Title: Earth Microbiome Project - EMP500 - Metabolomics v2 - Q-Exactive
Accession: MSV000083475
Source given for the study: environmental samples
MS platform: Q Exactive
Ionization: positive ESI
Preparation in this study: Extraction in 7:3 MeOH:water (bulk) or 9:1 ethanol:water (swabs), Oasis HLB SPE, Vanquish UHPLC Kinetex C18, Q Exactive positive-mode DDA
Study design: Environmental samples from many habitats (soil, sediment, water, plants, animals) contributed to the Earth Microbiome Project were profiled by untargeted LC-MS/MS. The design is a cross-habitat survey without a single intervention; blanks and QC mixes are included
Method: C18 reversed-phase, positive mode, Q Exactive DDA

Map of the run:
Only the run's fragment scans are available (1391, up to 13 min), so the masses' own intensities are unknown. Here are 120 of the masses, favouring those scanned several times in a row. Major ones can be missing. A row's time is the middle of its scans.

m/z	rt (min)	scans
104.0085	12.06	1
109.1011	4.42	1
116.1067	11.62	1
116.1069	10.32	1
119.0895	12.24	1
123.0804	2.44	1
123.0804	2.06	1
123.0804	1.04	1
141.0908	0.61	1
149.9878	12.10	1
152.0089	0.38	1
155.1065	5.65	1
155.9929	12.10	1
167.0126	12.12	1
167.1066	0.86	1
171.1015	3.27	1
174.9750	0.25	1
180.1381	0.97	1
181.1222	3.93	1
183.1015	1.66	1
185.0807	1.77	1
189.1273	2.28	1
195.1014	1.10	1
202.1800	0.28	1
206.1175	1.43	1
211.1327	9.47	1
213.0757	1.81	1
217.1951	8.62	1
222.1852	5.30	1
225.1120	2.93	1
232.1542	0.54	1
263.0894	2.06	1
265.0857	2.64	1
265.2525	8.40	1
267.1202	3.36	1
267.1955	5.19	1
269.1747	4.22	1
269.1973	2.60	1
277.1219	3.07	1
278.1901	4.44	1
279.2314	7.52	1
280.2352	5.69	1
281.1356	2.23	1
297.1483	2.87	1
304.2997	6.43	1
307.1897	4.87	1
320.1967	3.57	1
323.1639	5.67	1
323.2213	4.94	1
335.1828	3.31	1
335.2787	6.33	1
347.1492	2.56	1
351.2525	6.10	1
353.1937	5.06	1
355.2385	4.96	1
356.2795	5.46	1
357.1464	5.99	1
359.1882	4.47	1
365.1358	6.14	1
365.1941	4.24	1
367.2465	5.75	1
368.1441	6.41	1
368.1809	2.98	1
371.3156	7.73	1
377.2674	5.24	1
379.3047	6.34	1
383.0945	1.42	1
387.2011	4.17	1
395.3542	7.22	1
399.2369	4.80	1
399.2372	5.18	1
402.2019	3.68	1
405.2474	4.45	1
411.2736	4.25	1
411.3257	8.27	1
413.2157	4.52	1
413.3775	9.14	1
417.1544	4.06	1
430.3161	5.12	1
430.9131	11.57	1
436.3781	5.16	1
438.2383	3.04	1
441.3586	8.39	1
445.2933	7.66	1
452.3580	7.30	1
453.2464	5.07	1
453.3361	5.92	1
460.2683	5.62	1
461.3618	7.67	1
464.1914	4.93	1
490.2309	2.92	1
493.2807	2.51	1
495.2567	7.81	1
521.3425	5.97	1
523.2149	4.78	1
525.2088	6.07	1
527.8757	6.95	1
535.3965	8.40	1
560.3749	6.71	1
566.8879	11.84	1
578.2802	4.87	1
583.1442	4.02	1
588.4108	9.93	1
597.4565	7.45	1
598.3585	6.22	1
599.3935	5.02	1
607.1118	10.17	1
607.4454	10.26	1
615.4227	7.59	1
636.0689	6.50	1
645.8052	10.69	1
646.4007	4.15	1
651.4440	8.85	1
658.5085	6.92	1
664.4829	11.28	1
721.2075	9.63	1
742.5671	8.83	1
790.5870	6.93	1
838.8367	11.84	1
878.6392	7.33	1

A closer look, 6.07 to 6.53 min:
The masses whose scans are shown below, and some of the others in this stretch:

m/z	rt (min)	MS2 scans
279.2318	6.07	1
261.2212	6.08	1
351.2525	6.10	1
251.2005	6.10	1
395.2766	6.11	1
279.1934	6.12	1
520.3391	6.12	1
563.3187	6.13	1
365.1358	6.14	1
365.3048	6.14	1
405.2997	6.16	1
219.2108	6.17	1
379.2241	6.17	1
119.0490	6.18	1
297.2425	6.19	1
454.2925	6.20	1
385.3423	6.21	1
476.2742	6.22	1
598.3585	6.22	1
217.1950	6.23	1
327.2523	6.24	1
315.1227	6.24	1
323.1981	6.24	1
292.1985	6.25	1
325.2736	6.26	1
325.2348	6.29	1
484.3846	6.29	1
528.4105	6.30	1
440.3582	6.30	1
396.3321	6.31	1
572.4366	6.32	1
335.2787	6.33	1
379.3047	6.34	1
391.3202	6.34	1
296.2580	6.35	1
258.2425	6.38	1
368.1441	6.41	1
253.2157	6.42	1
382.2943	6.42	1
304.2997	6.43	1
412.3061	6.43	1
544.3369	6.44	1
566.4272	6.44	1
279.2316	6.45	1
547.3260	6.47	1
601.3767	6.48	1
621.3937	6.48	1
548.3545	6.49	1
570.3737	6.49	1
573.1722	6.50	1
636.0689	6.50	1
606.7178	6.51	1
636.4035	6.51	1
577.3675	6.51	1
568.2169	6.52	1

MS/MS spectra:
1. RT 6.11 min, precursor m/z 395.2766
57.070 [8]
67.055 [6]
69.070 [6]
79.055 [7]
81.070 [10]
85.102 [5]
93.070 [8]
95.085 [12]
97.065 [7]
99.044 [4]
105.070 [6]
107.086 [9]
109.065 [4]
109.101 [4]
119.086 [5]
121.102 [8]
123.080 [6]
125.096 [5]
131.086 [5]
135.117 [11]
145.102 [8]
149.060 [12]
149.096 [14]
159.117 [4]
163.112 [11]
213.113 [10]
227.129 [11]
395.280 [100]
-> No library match. No formula scored well. Fragments with one fitting formula: 149.096 C10H13O+, 145.102 C11H13+, 135.117 C10H15+, 131.086 C10H11+, 125.096 C8H13O+, 123.080 C8H11O+, 119.086 C9H11+, 109.101 C8H13+, 107.086 C8H11+, 105.070 C8H9+, 99.044 C5H7O2+, 97.065 C6H9O+, 95.085 C7H11+, 93.070 C7H9+, 85.102 C6H13+, 81.070 C6H9+, 79.055 C6H7+, 69.070 C5H9+.

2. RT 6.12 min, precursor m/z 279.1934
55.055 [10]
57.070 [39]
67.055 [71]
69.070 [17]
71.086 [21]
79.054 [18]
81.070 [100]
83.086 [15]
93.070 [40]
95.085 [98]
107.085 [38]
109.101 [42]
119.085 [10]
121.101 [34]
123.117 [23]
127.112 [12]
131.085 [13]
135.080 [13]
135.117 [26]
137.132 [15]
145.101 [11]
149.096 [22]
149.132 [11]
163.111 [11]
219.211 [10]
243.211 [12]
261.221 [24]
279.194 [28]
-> Ion formula C15H28NaO3+; adduct and structure open. Another ion of the same compound would help confirm this. Estimated probability 0.91.
Assigned peaks: 55.055 C4H7+; 57.070 C4H9+; 67.055 C5H7+; 69.070 C5H9+; 71.086 C5H11+; 79.054 C6H7+; 81.070 C6H9+; 83.086 C6H11+; 93.070 C7H9+; 95.085 C7H11+; 107.085 C8H11+; 109.101 C8H13+; 119.085 C9H11+; 121.101 C9H13+; 123.117 C9H15+; 127.112 C8H15O+; 131.085 C10H11+; 135.080 C9H11O+; 135.117 C10H15+; 137.132 C10H17+; 145.101 C11H13+; 149.096 C10H13O+; 149.132 C11H17+; 279.194 precursor

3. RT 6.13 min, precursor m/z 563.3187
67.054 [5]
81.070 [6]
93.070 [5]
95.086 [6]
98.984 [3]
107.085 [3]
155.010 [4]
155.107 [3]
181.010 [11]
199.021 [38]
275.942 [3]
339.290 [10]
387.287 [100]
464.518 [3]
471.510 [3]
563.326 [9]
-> Best ion formula, uncertain: C29H48NaO9+. Estimated probability 0.78.
Assigned peaks: 67.054 C5H7+; 81.070 C6H9+; 93.070 C7H9+; 95.086 C7H11+; 181.010 C6H6NaO5+; 199.021 C6H8NaO6+; 339.290 C21H39O3+; 387.287 C23H40NaO3+

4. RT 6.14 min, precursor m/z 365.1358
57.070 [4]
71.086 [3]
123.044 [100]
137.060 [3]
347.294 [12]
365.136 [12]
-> Likely formula C20H22O5 ([M+Na]+, ion C20H22NaO5+). This scan alone may not settle the call. Estimated probability 0.78.
Assigned peaks: 123.044 C7H7O2+; 365.136 precursor

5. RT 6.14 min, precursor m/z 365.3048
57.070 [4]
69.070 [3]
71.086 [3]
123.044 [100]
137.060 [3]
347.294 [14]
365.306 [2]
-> Likely formula C23H40O3 ([M+H]+, ion C23H41O3+). Estimated probability 0.97. Class: Fatty Acyls.
Assigned peaks: 57.070 C4H9+; 123.044 C7H7O2+; 347.294 C23H39O2+; 365.306 precursor

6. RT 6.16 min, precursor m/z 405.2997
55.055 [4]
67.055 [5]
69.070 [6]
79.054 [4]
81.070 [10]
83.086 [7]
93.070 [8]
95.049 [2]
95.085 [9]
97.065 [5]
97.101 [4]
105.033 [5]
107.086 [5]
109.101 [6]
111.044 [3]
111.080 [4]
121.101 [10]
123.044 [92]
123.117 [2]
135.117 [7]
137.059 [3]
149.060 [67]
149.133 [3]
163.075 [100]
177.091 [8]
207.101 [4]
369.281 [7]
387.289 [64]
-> Ion formula C25H41O4+; adduct and structure open. Estimated probability 1.00. Class: Fatty Acyls.
Assigned peaks: 67.055 C5H7+; 69.070 C5H9+; 81.070 C6H9+; 83.086 C6H11+; 93.070 C7H9+; 95.085 C7H11+; 97.065 C6H9O+; 97.101 C7H13+; 105.033 C7H5O+; 107.086 C8H11+; 109.101 C8H13+; 111.080 C7H11O+; 121.101 C9H13+; 123.044 C7H7O2+; 135.117 C10H15+; 149.060 C9H9O2+; 163.075 C10H11O2+; 177.091 C11H13O2+; 207.101 C12H15O3+; 387.289 C25H39O3+

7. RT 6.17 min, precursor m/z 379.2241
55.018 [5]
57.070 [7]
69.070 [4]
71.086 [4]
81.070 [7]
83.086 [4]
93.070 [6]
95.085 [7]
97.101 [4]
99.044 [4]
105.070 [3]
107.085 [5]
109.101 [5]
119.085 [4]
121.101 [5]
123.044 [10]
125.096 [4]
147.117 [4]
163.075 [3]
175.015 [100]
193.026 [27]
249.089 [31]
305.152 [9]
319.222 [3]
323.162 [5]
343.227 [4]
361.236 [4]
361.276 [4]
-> Best ion formula, uncertain: C23H32NaO3+. Another ion of the same compound would help confirm this. Estimated probability 0.78.
Assigned peaks: 55.018 C3H3O+; 57.070 C4H9+; 81.070 C6H9+; 83.086 C6H11+; 93.070 C7H9+; 95.085 C7H11+; 107.085 C8H11+; 109.101 C8H13+; 121.101 C9H13+; 123.044 C7H7O2+; 125.096 C8H13O+; 147.117 C11H15+; 193.026 C11H6NaO2+; 249.089 C15H14NaO2+; 305.152 C19H22NaO2+; 323.162 C19H24NaO3+

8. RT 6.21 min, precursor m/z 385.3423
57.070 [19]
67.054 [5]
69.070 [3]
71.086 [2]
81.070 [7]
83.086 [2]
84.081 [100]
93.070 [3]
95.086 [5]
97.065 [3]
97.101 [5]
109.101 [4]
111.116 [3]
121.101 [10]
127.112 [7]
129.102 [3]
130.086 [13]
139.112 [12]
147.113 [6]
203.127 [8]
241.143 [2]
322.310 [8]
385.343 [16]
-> Tentative: Lys-C16:0 (C22H44N2O3, [M+H]+), CCCCCCCCCCCCCCCC(=O)NC(CCCCN)C(=O)O, or a close isomer. The spectrum does not separate it from CCCCCCCCCCCCCCCC(=O)NCCCCC(N)C(=O)O.
Assigned peaks: 57.070 C4H9+; 67.054 C5H7+; 71.086 C5H11+; 81.070 C6H9+; 84.081 C5H10N+; 95.086 C7H11+; 129.102 C6H13N2O+; 130.086 C6H12NO2+; 147.113 C6H15N2O2+; 385.343 precursor

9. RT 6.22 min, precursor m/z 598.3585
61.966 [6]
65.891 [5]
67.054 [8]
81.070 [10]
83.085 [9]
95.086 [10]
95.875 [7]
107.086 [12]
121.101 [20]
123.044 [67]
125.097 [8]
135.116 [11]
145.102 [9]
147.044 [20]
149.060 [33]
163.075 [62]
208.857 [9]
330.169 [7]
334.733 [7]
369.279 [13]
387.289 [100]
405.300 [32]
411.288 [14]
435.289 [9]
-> Likely formula C31H48O10 ([M+NH4]+, ion C31H52NO10+). Estimated probability 0.94.
Assigned peaks: 67.054 C5H7+; 81.070 C6H9+; 83.085 C6H11+; 95.086 C7H11+; 107.086 C8H11+; 121.101 C9H13+; 123.044 C7H7O2+; 125.097 C8H13O+; 135.116 C10H15+; 145.102 C11H13+; 147.044 C9H7O2+; 149.060 C9H9O2+; 163.075 C10H11O2+; 369.279 C25H37O2+; 387.289 C25H39O3+; 405.300 C25H41O4+; 435.289 C29H39O3+

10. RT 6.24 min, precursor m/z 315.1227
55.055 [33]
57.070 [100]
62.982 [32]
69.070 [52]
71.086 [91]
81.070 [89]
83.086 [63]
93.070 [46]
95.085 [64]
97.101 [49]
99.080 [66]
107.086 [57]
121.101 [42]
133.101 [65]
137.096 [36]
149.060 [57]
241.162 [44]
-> Best ion formula, uncertain: C18H19O5+. This scan alone may not settle the call. Estimated probability 0.73.
Assigned peaks: 55.055 C4H7+; 57.070 C4H9+; 69.070 C5H9+; 71.086 C5H11+; 81.070 C6H9+; 83.086 C6H11+; 93.070 C7H9+; 95.085 C7H11+; 97.101 C7H13+; 99.080 C6H11O+; 107.086 C8H11+; 121.101 C9H13+; 133.101 C10H13+; 137.096 C9H13O+; 149.060 C9H9O2+

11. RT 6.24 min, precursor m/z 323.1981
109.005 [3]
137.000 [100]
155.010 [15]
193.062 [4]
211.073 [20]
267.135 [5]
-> Likely butyl 3-dibutoxyphosphorylpropanoate, CCCCOC(=O)CCP(=O)(OCCCC)OCCCC (C15H31O5P, [M+H]+). Estimated probability 0.73. Class: Organic phosphonic acids and derivatives.
Chance of each structure for C15H31O5P [M+H]+: butyl 3-dibutoxyphosphorylpropanoate, CCCCOC(=O)CCP(=O)(OCCCC)OCCCC 0.73; something else 0.27
Assigned peaks: 137.000 C3H6O4P+; 155.010 C3H8O5P+; 211.073 C7H16O5P+; 267.135 C11H24O5P+

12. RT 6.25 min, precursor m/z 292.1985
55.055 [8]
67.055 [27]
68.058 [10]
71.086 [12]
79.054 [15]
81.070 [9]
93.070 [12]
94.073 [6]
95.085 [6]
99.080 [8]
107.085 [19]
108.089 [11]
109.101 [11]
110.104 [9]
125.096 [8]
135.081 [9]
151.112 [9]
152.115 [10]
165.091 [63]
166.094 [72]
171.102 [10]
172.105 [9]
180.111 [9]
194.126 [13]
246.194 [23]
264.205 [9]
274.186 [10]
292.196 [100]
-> Ion formula C18H27O3+; adduct and structure open. The selected precursor is its M+1 isotope peak. Estimated probability 0.96.

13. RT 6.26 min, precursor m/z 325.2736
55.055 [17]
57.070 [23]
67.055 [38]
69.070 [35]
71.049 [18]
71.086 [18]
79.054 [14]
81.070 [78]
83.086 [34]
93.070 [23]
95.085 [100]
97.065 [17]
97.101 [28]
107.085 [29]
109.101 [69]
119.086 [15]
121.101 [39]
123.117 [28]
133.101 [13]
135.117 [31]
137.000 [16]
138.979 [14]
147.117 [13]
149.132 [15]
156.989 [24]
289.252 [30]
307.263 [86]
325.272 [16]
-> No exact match. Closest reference: FA 16:1 ([M+H]+ 255.2319), shifted by +70.0419 (+C4H6O). So [M+H]+ of C20H36O3. The link is tentative.
Assigned peaks: 55.055 C4H7+; 57.070 C4H9+; 67.055 C5H7+; 69.070 C5H9+; 71.049 C4H7O+; 71.086 C5H11+; 79.054 C6H7+; 81.070 C6H9+; 83.086 C6H11+; 93.070 C7H9+; 95.085 C7H11+; 97.065 C6H9O+; 97.101 C7H13+; 107.085 C8H11+; 109.101 C8H13+; 121.101 C9H13+; 123.117 C9H15+; 135.117 C10H15+; 149.132 C11H17+; 289.252 C20H33O+; 307.263 C20H35O2+; 325.272 precursor

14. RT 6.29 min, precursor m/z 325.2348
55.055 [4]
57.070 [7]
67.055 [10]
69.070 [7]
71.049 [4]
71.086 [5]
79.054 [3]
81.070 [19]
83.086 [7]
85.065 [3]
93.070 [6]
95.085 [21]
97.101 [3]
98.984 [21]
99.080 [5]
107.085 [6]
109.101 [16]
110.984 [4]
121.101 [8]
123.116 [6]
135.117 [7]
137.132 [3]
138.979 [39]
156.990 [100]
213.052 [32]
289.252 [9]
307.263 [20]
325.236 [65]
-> Best ion formula, uncertain: C17H34NaO4+.

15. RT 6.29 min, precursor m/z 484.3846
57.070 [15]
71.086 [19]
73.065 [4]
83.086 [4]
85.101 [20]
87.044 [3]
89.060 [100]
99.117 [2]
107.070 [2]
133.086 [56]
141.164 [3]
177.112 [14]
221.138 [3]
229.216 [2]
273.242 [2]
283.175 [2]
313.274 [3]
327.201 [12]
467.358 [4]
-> Tentatively CCCCCCCCCCOCCOCCOCCOCCOCCOCCOCCO or a related isomer (C24H50O8, [M+NH4]+). Estimated probability 0.68. Class: Organooxygen compounds.
Assigned peaks: 57.070 C4H9+; 71.086 C5H11+; 85.101 C6H13+; 89.060 C4H9O2+; 133.086 C6H13O3+; 177.112 C8H17O4+; 327.201 C14H31O8+; 467.358 C24H51O8+

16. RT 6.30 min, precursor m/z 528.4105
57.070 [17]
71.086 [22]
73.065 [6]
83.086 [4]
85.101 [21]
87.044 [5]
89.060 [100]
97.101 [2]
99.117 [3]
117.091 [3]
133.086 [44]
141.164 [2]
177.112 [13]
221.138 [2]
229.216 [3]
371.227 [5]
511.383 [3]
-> Likely CCCCCCCCCCOCCOCCOCCOCCOCCOCCOCCOCCO or a close isomer (C26H54O9, [M+NH4]+). Estimated probability 0.71. Class: Organooxygen compounds.
Assigned peaks: 57.070 C4H9+; 71.086 C5H11+; 73.065 C4H9O+; 85.101 C6H13+; 87.044 C4H7O2+; 89.060 C4H9O2+; 133.086 C6H13O3+; 177.112 C8H17O4+; 371.227 C16H35O9+

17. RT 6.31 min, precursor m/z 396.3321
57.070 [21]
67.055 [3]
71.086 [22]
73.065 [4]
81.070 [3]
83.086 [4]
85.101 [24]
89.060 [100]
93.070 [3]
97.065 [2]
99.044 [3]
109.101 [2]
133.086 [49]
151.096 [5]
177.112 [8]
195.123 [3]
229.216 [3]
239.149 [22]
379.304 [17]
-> Tentatively 2-[2-[2-[2-(2-decoxyethoxy)ethoxy]ethoxy]ethoxy]ethanol, CCCCCCCCCCOCCOCCOCCOCCOCCO or a related isomer (C20H42O6, [M+NH4]+). Estimated probability 0.52. Class: Organooxygen compounds.
Assigned peaks: 57.070 C4H9+; 71.086 C5H11+; 85.101 C6H13+; 89.060 C4H9O2+; 133.086 C6H13O3+; 151.096 C6H15O4+; 177.112 C8H17O4+; 239.149 C10H23O6+; 379.304 C20H43O6+

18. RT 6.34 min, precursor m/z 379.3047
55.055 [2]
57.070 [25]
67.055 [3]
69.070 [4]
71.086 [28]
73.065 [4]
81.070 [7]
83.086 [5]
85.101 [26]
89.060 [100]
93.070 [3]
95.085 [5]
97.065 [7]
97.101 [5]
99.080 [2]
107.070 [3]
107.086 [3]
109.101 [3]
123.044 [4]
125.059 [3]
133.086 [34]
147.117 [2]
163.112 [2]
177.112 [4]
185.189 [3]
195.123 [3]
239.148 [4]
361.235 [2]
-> Elutes with scan 17, and together they fit one molecule, C20H42O6, as [M+NH4]+ there and [M+H]+ here. The ion is then C20H43O6+.
Assigned peaks: 57.070 C4H9+; 71.086 C5H11+; 81.070 C6H9+; 83.086 C6H11+; 85.101 C6H13+; 89.060 C4H9O2+; 95.085 C7H11+; 97.065 C6H9O+; 97.101 C7H13+; 133.086 C6H13O3+

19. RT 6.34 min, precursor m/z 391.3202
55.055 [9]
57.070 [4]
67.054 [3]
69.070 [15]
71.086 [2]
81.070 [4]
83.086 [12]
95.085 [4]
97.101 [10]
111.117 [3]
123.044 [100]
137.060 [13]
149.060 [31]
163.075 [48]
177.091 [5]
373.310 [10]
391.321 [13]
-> Ion formula C25H43O3+; adduct and structure open. Estimated probability 1.00. Class: Fatty Acyls.
Chance of each structure for C25H42O3 [M+H]+: 1-(3,5-dihydroxyphenyl)nonadecan-2-one, CCCCCCCCCCCCCCCCCC(=O)Cc1cc(O)cc(O)c1 0.10; OCCCCCCCCCCC=CCCCCCCCc1cc(O)cc(O)c1 (in silico) 0.03; something else 0.87
Assigned peaks: 55.055 C4H7+; 69.070 C5H9+; 83.086 C6H11+; 97.101 C7H13+; 123.044 C7H7O2+; 137.060 C8H9O2+; 149.060 C9H9O2+; 163.075 C10H11O2+; 177.091 C11H13O2+; 373.310 C25H41O2+; 391.321 precursor

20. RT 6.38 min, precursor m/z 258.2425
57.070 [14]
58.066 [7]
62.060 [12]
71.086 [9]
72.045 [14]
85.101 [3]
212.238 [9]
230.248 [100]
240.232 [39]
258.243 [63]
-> Likely formula C15H31NO2 ([M+H]+, ion C15H32NO2+). Estimated probability 0.93. Class: Carboxylic acids and derivatives.
Chance of each structure for C15H31NO2 [M+H]+: CCCCCCCCCCCCN(C=O)CCO (in silico) 0.20; something else 0.80
Assigned peaks: 57.070 C4H9+; 58.066 C3H8N+; 62.060 C2H8NO+; 71.086 C5H11+; 72.045 C3H6NO+; 212.238 C14H30N+; 230.248 C14H32NO+; 240.232 C15H30NO+; 258.243 precursor

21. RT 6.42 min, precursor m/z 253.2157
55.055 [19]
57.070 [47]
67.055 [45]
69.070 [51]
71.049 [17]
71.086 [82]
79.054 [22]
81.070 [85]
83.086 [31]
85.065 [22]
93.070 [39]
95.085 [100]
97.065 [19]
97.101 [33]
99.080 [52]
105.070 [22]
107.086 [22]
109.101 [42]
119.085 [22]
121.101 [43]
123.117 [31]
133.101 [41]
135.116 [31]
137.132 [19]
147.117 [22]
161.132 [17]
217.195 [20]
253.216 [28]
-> Level 3: related to FA 18:3;O, with -C2H2O (-42.0106 Da). That gives C16H28O2 ([M+H]+). The scaffold is a hypothesis.
Assigned peaks: 55.055 C4H7+; 57.070 C4H9+; 67.055 C5H7+; 69.070 C5H9+; 71.049 C4H7O+; 71.086 C5H11+; 79.054 C6H7+; 81.070 C6H9+; 83.086 C6H11+; 93.070 C7H9+; 95.085 C7H11+; 97.065 C6H9O+; 97.101 C7H13+; 99.080 C6H11O+; 105.070 C8H9+; 107.086 C8H11+; 109.101 C8H13+; 119.085 C9H11+; 121.101 C9H13+; 123.117 C9H15+; 133.101 C10H13+; 135.116 C10H15+; 137.132 C10H17+; 253.216 precursor

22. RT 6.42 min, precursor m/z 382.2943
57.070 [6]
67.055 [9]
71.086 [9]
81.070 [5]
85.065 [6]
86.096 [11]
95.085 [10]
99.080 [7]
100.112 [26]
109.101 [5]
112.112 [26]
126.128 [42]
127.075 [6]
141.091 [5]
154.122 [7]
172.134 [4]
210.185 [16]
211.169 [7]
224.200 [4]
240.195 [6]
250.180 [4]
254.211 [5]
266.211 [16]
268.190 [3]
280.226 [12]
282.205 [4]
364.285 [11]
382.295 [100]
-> Ion formula C22H40NO4+; adduct and structure open. Estimated probability 0.98.
Assigned peaks: 57.070 C4H9+; 67.055 C5H7+; 71.086 C5H11+; 81.070 C6H9+; 85.065 C5H9O+; 86.096 C5H12N+; 95.085 C7H11+; 99.080 C6H11O+; 100.112 C6H14N+; 109.101 C8H13+; 112.112 C7H14N+; 126.128 C8H16N+; 127.075 C7H11O2+; 141.091 C8H13O2+; 154.122 C9H16NO+; 172.134 C9H18NO2+; 210.185 C13H24NO+; 211.169 C13H23O2+; 224.200 C14H26NO+; 240.195 C14H26NO2+; 250.180 C15H24NO2+; 254.211 C15H28NO2+; 266.211 C16H28NO2+; 268.190 C15H26NO3+; 280.226 C17H30NO2+; 364.285 C22H38NO3+; 382.295 precursor

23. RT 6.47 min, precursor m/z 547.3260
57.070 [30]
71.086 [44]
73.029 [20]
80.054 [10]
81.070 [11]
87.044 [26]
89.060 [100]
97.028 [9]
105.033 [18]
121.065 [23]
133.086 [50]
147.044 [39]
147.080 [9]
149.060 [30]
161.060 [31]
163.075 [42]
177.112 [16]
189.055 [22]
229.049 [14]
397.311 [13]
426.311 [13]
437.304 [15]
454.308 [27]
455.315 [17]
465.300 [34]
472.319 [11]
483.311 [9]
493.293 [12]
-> Best ion formula, uncertain: C31H47O8+. Estimated probability 0.80.
Assigned peaks: 57.070 C4H9+; 71.086 C5H11+; 73.029 C3H5O2+; 81.070 C6H9+; 87.044 C4H7O2+; 97.028 C5H5O2+; 105.033 C7H5O+; 121.065 C8H9O+; 147.044 C9H7O2+; 147.080 C10H11O+; 149.060 C9H9O2+; 161.060 C10H9O2+; 163.075 C10H11O2+; 189.055 C11H9O3+; 229.049 C13H9O4+; 397.311 C27H41O2+; 437.304 C29H41O3+; 454.308 C29H42O4+•; 455.315 C29H43O4+; 465.300 C30H41O4+; 472.319 C29H44O5+•; 483.311 C30H43O5+; 493.293 C31H41O5+

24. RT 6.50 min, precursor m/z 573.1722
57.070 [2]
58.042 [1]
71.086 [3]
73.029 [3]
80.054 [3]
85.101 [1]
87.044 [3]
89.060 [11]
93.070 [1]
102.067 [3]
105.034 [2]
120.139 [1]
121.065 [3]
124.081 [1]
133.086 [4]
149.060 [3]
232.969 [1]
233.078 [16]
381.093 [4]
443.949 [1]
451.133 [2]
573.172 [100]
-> Likely formula C30H30O10 ([M+Na]+, ion C30H30NaO10+). Another ion of the same compound would help confirm this. Estimated probability 0.92.
Assigned peaks: 57.070 C4H9+; 71.086 C5H11+; 73.029 C3H5O2+; 85.101 C6H13+; 87.044 C4H7O2+; 89.060 C4H9O2+; 93.070 C7H9+; 105.034 C7H5O+; 121.065 C8H9O+; 133.086 C6H13O3+; 149.060 C9H9O2+; 233.078 C11H14NaO4+; 381.093 C19H18NaO7+; 573.172 precursor

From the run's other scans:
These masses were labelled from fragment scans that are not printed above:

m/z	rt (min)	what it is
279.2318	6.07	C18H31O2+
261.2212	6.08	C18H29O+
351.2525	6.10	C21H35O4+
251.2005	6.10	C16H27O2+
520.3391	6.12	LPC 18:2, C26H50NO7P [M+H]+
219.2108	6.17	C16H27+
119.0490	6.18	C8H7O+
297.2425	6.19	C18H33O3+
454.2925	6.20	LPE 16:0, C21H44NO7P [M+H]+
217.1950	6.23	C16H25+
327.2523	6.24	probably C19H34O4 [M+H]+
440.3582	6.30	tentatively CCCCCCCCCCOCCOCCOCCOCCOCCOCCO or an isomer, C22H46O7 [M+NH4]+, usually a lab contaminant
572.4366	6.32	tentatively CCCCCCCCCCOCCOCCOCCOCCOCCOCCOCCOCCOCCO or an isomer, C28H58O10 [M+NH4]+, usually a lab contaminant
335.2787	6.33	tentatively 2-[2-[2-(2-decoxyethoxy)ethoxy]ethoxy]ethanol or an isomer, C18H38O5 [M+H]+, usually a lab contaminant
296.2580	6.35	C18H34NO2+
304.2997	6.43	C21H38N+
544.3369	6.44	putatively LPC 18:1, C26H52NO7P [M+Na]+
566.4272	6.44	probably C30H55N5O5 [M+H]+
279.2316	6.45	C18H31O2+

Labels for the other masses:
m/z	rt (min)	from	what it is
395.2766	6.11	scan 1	no label
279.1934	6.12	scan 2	probably C15H28NaO3+
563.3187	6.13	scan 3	tentatively C29H48NaO9+
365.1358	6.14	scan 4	probably C20H22O5 [M+Na]+
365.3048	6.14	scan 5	probably C23H40O3 [M+H]+
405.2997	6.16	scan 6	C25H41O4+
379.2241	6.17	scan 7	tentatively C23H32NaO3+
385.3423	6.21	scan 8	tentatively Lys-C16:0 or an isomer, C22H44N2O3 [M+H]+
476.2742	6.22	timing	probably [M+Na]+ of the molecule that gives 454.2925 (LPE 16:0)
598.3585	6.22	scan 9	probably C31H48O10 [M+NH4]+
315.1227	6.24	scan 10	tentatively C18H19O5+
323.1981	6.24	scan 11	likely butyl 3-dibutoxyphosphorylpropanoate, C15H31O5P [M+H]+, usually a lab contaminant
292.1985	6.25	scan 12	perhaps an isotope peak of C18H27O3+
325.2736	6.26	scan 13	probably C20H36O3 [M+H]+
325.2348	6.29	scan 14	tentatively C17H34NaO4+
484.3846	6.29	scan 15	tentatively CCCCCCCCCCOCCOCCOCCOCCOCCOCCOCCO or an isomer, C24H50O8 [M+NH4]+, usually a lab contaminant
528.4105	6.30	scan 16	likely CCCCCCCCCCOCCOCCOCCOCCOCCOCCOCCOCCO or an isomer, C26H54O9 [M+NH4]+, usually a lab contaminant
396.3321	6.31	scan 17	tentatively 2-[2-[2-[2-(2-decoxyethoxy)ethoxy]ethoxy]ethoxy]ethanol or an isomer, C20H42O6 [M+NH4]+, usually a lab contaminant
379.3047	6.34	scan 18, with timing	probably [M+H]+ of the molecule that gives 396.3321 (C20H42O6), usually a lab contaminant
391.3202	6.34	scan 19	C25H43O3+
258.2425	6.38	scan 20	probably C15H31NO2 [M+H]+
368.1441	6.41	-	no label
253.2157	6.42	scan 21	probably C16H28O2 [M+H]+
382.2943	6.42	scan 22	C22H40NO4+
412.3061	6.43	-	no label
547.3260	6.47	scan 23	tentatively C31H47O8+
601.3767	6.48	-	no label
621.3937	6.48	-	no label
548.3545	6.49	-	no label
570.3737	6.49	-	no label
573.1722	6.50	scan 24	probably C30H30O10 [M+Na]+
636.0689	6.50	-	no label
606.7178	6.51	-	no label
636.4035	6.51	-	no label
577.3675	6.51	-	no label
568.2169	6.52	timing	probably [M+NH4]+ of the molecule that gives 573.1722 (C30H30O10)

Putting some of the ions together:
- At 6.20 min, 2 masses probably come from one molecule, LPE 16:0 (C21H44NO7P): 454.2925 [M+H]+ and 476.2742 [M+Na]+.
- At 6.31 min, 2 masses probably come from one molecule, tentatively 2-[2-[2-[2-(2-decoxyethoxy)ethoxy]ethoxy]ethoxy]ethanol or an isomer (C20H42O6), usually a lab contaminant: 396.3321 [M+NH4]+ and 379.3047 [M+H]+.
- At 6.50 min, 2 masses probably come from one molecule, C30H30O10: 573.1722 [M+Na]+ and 568.2169 [M+NH4]+.